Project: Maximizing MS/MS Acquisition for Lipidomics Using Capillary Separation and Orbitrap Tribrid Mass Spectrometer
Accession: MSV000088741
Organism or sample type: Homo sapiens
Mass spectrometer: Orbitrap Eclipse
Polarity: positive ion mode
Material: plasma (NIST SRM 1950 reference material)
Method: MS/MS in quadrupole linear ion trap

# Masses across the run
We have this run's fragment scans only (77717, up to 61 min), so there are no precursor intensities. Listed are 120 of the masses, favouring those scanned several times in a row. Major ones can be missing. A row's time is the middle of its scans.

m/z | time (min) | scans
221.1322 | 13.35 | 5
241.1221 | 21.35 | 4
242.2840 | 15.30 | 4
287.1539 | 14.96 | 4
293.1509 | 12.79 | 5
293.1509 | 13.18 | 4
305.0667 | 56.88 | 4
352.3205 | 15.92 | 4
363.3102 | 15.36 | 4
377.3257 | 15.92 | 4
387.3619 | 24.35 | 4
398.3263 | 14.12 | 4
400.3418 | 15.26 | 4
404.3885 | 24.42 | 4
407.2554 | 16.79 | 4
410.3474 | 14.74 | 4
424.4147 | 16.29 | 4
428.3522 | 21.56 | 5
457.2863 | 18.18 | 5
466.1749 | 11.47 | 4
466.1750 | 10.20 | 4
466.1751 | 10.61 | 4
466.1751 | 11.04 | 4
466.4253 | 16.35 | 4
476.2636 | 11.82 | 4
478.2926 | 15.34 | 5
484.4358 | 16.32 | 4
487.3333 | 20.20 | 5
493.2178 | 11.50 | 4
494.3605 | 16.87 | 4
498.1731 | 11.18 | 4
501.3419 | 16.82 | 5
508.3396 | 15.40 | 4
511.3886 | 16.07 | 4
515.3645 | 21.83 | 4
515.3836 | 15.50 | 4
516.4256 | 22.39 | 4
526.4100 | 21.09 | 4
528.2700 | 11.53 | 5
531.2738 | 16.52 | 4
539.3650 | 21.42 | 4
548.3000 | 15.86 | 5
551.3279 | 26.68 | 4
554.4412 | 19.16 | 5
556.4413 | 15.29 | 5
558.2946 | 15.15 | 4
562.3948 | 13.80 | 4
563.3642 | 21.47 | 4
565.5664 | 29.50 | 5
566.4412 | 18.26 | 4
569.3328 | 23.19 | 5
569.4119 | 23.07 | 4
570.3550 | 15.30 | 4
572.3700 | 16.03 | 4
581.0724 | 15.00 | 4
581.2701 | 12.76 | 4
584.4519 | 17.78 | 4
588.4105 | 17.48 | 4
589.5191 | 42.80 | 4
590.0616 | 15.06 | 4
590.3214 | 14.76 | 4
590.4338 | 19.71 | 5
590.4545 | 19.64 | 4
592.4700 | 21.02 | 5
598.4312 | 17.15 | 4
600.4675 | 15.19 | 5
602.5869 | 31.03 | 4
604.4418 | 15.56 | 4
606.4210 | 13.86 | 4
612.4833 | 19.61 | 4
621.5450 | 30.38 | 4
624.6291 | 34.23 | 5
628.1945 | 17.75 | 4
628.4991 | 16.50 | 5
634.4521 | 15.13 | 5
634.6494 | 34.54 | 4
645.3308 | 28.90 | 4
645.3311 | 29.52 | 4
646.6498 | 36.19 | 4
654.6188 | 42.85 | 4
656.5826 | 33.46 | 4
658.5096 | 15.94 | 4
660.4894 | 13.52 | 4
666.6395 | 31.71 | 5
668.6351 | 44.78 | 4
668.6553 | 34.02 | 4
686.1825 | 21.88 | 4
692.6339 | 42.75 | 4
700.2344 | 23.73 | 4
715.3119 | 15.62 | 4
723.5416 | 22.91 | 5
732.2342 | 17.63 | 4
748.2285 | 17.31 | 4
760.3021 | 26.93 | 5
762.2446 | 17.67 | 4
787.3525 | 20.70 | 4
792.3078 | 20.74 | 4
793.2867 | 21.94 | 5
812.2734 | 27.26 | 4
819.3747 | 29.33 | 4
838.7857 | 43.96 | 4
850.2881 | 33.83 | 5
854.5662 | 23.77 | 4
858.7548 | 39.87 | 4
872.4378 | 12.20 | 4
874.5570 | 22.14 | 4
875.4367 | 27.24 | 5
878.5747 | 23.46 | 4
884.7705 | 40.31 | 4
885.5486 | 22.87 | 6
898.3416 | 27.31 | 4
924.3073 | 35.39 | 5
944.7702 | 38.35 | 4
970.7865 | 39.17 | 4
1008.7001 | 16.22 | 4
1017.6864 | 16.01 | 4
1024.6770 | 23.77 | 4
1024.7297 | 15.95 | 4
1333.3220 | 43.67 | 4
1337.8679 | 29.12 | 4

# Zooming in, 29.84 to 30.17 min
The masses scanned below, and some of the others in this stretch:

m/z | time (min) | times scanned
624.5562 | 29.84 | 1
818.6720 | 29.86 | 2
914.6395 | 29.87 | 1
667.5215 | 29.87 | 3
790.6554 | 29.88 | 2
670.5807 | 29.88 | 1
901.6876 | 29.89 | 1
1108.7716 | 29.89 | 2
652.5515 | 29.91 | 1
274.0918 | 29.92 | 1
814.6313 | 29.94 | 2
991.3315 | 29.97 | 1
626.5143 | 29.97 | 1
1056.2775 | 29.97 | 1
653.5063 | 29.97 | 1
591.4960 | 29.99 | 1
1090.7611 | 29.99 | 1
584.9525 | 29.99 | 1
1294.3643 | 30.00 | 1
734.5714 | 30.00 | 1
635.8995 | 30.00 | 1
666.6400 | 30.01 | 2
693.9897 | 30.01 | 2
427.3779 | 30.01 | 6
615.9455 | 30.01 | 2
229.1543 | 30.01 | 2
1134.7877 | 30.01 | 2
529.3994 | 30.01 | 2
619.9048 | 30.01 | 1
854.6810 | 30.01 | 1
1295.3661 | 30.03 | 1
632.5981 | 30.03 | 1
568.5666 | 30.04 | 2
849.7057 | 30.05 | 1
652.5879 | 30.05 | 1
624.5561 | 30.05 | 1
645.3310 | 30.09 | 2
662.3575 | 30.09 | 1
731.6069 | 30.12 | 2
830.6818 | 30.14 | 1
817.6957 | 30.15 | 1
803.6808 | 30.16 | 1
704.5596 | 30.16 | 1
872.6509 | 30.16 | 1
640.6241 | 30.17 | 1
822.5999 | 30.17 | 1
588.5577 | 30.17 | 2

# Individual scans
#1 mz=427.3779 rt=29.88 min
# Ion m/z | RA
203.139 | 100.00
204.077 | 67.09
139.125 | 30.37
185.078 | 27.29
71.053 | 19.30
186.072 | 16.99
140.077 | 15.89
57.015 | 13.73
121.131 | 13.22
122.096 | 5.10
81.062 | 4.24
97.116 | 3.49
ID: Composition C26H51O4+; not identified further. This scan alone may not settle the call. Some main peaks are unassigned, so the spectrum may be mixed.

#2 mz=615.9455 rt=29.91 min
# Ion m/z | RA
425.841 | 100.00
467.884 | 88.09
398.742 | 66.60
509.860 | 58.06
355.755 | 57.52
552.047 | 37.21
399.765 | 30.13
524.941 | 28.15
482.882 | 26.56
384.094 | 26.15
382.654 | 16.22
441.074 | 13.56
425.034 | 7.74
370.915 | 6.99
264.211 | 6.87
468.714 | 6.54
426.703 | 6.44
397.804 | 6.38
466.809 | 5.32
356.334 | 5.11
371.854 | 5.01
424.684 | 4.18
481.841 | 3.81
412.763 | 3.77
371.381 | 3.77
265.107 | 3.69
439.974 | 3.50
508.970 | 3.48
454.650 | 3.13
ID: Reads as inorganic or metal-containing ion. Confidence 0.65.

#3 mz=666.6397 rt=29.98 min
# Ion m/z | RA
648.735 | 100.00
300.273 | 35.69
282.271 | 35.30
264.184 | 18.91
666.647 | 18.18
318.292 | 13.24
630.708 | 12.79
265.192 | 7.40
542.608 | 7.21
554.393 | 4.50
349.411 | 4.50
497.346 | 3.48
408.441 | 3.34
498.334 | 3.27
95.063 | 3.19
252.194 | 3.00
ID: Ion formula probably C42H84NO4+. Some main peaks are unassigned, so the spectrum may be mixed.

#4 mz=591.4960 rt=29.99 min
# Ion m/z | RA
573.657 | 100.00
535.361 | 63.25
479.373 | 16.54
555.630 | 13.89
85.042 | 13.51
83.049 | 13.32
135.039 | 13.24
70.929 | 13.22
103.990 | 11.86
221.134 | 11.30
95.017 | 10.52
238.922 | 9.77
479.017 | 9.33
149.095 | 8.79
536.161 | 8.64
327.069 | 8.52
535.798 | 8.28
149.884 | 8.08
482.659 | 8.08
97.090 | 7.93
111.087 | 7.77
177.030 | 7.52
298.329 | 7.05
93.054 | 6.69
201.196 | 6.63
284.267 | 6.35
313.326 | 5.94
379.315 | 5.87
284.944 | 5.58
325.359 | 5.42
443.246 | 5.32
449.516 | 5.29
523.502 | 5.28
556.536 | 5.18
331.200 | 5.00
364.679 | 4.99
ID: Ion formula probably C35H68NaO5+. Another ion of the same compound would help confirm this.

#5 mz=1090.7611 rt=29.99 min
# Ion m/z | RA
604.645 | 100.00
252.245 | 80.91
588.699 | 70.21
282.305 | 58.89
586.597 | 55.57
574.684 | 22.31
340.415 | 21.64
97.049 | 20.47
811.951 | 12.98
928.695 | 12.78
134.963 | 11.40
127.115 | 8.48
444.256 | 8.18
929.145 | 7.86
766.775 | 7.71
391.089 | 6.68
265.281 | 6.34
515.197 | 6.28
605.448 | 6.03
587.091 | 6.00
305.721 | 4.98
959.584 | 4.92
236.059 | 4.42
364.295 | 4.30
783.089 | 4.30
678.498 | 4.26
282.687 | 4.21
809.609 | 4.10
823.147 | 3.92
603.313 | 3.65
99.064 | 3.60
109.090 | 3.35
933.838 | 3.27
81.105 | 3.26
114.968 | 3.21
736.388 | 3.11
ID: Ion formula probably C58H108NO17+. Another ion of the same compound would help confirm this. Some main peaks are unassigned, so the spectrum may be mixed.

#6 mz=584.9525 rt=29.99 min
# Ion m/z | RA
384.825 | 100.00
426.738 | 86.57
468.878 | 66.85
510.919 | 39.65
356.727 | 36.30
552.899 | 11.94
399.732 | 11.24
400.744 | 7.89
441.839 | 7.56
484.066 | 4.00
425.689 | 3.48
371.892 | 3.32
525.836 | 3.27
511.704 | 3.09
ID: Reads as inorganic or metal-containing ion. Confidence 0.65.

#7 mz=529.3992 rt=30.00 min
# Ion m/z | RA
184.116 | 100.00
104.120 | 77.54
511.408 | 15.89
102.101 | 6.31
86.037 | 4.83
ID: Ion formula probably C32H53N2O4+. This scan alone may not settle the call. Some main peaks are unassigned, so the spectrum may be mixed.

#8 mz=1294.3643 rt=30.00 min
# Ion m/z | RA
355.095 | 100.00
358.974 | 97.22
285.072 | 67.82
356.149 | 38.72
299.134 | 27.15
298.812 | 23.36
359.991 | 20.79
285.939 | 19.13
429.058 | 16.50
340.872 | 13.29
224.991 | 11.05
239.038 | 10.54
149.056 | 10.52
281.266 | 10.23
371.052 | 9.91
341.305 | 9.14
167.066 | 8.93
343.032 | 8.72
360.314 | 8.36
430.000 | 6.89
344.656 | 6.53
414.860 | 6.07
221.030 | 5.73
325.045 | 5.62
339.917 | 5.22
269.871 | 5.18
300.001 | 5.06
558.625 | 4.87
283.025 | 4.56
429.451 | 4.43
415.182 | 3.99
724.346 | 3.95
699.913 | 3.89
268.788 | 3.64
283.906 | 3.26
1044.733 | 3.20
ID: Reads as siloxane background ion. This scan alone may not settle the call. Confidence 0.93.

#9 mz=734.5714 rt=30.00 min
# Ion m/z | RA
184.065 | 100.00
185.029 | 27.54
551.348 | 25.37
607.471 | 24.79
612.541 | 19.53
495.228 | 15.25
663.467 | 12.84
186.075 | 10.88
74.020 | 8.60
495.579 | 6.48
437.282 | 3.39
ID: Ion formula probably C40H81NO8P+.

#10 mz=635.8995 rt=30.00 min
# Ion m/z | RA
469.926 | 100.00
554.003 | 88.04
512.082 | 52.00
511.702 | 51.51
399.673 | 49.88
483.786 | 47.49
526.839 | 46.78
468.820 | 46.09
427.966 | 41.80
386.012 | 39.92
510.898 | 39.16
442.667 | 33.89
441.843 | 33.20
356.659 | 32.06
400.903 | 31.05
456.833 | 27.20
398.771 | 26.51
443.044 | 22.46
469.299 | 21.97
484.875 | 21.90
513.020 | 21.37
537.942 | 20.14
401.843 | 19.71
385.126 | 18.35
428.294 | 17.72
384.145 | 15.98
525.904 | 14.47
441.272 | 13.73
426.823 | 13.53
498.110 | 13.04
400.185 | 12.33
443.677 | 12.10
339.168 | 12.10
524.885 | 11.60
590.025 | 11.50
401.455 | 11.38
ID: Reads as inorganic or metal-containing ion. Confidence 0.65.

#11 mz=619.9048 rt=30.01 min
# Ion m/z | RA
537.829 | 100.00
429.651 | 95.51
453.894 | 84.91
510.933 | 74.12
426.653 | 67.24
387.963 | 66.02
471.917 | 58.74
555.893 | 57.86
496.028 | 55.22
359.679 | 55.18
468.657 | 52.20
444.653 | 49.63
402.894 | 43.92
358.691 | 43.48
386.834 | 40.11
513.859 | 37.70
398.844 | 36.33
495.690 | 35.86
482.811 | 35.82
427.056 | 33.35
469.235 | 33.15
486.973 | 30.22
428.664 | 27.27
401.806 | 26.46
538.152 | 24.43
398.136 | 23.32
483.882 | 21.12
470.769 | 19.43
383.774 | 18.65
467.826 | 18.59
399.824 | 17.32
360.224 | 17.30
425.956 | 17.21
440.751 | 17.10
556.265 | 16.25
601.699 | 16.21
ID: Reads as inorganic or metal-containing ion. Confidence 0.65.

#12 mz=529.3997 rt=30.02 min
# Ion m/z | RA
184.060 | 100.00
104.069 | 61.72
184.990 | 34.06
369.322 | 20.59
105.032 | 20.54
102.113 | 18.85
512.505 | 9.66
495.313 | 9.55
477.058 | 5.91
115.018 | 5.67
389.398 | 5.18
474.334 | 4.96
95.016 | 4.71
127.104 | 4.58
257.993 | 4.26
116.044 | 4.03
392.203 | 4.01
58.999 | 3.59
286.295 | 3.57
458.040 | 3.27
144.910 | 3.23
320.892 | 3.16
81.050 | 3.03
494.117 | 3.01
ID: Ion formula probably C32H53N2O4+.

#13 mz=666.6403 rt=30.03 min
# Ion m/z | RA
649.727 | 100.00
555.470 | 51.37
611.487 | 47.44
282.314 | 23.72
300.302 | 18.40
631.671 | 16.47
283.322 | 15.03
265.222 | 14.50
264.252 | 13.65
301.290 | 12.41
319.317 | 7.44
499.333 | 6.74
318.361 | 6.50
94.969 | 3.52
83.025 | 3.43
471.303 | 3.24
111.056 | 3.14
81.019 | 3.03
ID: Ion formula probably C42H84NO4+. Some main peaks are unassigned, so the spectrum may be mixed.

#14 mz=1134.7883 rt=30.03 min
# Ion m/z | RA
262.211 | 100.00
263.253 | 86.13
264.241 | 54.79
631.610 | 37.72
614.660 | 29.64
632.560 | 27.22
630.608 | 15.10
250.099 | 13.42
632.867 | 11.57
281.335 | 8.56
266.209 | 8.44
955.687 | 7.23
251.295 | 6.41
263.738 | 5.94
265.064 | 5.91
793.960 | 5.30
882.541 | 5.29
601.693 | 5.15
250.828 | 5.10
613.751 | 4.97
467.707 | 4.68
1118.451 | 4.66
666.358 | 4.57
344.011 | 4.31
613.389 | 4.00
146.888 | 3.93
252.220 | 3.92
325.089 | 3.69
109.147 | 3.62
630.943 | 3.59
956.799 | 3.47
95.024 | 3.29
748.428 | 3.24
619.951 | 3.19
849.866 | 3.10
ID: Composition C60H112NO18+; not identified further. This scan alone may not settle the call. Some main peaks are unassigned, so the spectrum may be mixed.

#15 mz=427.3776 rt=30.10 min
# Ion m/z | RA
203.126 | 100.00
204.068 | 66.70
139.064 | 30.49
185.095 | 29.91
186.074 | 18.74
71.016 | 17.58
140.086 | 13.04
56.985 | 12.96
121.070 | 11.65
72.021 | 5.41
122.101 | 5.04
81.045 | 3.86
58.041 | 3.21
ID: Composition C26H51O4+; not identified further. This scan alone may not settle the call. Some main peaks are unassigned, so the spectrum may be mixed.

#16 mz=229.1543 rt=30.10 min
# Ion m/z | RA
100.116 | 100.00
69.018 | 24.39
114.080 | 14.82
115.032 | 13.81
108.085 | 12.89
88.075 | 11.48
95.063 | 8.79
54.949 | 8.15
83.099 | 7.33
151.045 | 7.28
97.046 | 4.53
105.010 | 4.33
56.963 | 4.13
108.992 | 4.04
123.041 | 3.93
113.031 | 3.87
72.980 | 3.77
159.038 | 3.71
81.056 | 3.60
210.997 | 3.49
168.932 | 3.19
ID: Ion formula probably C11H21N2O3+. This scan alone may not settle the call. Some main peaks are unassigned, so the spectrum may be mixed.

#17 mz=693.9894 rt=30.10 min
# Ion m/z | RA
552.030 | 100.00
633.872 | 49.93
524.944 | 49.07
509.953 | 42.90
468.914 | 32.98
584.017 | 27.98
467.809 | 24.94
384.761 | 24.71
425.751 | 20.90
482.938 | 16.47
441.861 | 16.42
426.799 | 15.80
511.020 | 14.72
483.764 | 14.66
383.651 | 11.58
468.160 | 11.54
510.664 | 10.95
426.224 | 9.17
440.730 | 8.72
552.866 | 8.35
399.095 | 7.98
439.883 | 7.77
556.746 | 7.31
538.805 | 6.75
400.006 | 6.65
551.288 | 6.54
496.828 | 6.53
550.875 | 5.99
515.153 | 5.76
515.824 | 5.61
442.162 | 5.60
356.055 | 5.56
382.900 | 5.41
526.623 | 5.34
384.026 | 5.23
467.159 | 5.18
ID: Reads as inorganic or metal-containing ion. Confidence 0.65.

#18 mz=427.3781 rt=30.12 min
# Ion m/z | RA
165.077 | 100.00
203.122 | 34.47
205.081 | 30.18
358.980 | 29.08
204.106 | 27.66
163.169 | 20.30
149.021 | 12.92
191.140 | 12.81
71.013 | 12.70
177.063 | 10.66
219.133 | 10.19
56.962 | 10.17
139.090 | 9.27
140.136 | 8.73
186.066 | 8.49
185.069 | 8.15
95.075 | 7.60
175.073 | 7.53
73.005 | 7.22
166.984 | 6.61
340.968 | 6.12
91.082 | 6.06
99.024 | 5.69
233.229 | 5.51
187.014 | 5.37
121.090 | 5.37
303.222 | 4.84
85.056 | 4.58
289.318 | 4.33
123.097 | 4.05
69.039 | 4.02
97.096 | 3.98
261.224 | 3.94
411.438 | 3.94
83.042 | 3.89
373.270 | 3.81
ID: Composition C26H51O4+; not identified further. This scan alone may not settle the call. Some main peaks are unassigned, so the spectrum may be mixed.

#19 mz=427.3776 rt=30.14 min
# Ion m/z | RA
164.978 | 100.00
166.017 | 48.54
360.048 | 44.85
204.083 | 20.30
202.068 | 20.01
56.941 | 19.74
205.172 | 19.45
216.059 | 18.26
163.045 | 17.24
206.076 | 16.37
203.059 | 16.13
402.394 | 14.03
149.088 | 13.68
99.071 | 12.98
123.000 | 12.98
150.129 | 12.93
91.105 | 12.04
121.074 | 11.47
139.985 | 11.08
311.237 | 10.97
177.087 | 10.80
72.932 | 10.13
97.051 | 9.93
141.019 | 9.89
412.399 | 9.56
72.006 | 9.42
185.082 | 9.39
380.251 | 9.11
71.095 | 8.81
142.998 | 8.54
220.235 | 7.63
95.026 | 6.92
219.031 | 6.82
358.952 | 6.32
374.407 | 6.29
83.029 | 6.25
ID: Ion formula probably C26H51O4+. This scan alone may not settle the call. Some main peaks are unassigned, so the spectrum may be mixed.

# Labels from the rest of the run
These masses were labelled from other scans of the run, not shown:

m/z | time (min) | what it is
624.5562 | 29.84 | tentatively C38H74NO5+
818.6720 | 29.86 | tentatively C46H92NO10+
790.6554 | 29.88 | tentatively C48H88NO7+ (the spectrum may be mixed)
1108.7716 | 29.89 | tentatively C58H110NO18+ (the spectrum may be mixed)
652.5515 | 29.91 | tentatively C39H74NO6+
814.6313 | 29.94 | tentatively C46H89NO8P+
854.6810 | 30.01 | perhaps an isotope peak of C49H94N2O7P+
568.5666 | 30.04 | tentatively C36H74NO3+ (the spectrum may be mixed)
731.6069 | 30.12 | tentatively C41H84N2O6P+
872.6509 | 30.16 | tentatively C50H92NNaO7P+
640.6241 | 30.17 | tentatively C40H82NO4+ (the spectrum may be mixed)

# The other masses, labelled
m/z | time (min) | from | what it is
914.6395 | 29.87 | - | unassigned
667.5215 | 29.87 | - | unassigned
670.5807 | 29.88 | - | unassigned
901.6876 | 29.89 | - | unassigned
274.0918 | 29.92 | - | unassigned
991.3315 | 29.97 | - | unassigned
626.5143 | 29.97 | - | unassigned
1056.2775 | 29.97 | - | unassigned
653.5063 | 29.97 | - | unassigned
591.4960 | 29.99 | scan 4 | tentatively C35H68NaO5+
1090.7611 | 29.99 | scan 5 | tentatively C58H108NO17+ (the spectrum may be mixed)
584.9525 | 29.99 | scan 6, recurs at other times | probably an inorganic or metal-containing ion (perhaps background, or a peak's tail)
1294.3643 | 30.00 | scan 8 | probably a siloxane background ion
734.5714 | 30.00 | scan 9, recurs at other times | tentatively C40H81NO8P+ (perhaps background, or a peak's tail)
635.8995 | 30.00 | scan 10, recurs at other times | probably an inorganic or metal-containing ion (perhaps background, or a peak's tail)
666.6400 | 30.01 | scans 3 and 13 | tentatively C42H84NO4+ (the spectrum may be mixed)
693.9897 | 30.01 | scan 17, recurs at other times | probably an inorganic or metal-containing ion (perhaps background, or a peak's tail)
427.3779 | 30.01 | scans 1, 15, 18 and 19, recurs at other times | probably C26H51O4+ (the spectrum may be mixed) (perhaps background, or a peak's tail)
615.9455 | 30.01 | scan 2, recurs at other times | probably an inorganic or metal-containing ion (perhaps background, or a peak's tail)
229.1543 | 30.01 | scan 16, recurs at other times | tentatively C11H21N2O3+ (the spectrum may be mixed) (perhaps background, or a peak's tail)
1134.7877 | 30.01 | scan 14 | probably C60H112NO18+ (the spectrum may be mixed)
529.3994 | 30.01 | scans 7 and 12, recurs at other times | tentatively C32H53N2O4+ (the spectrum may be mixed) (perhaps background, or a peak's tail)
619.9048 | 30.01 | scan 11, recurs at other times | probably an inorganic or metal-containing ion (perhaps background, or a peak's tail)
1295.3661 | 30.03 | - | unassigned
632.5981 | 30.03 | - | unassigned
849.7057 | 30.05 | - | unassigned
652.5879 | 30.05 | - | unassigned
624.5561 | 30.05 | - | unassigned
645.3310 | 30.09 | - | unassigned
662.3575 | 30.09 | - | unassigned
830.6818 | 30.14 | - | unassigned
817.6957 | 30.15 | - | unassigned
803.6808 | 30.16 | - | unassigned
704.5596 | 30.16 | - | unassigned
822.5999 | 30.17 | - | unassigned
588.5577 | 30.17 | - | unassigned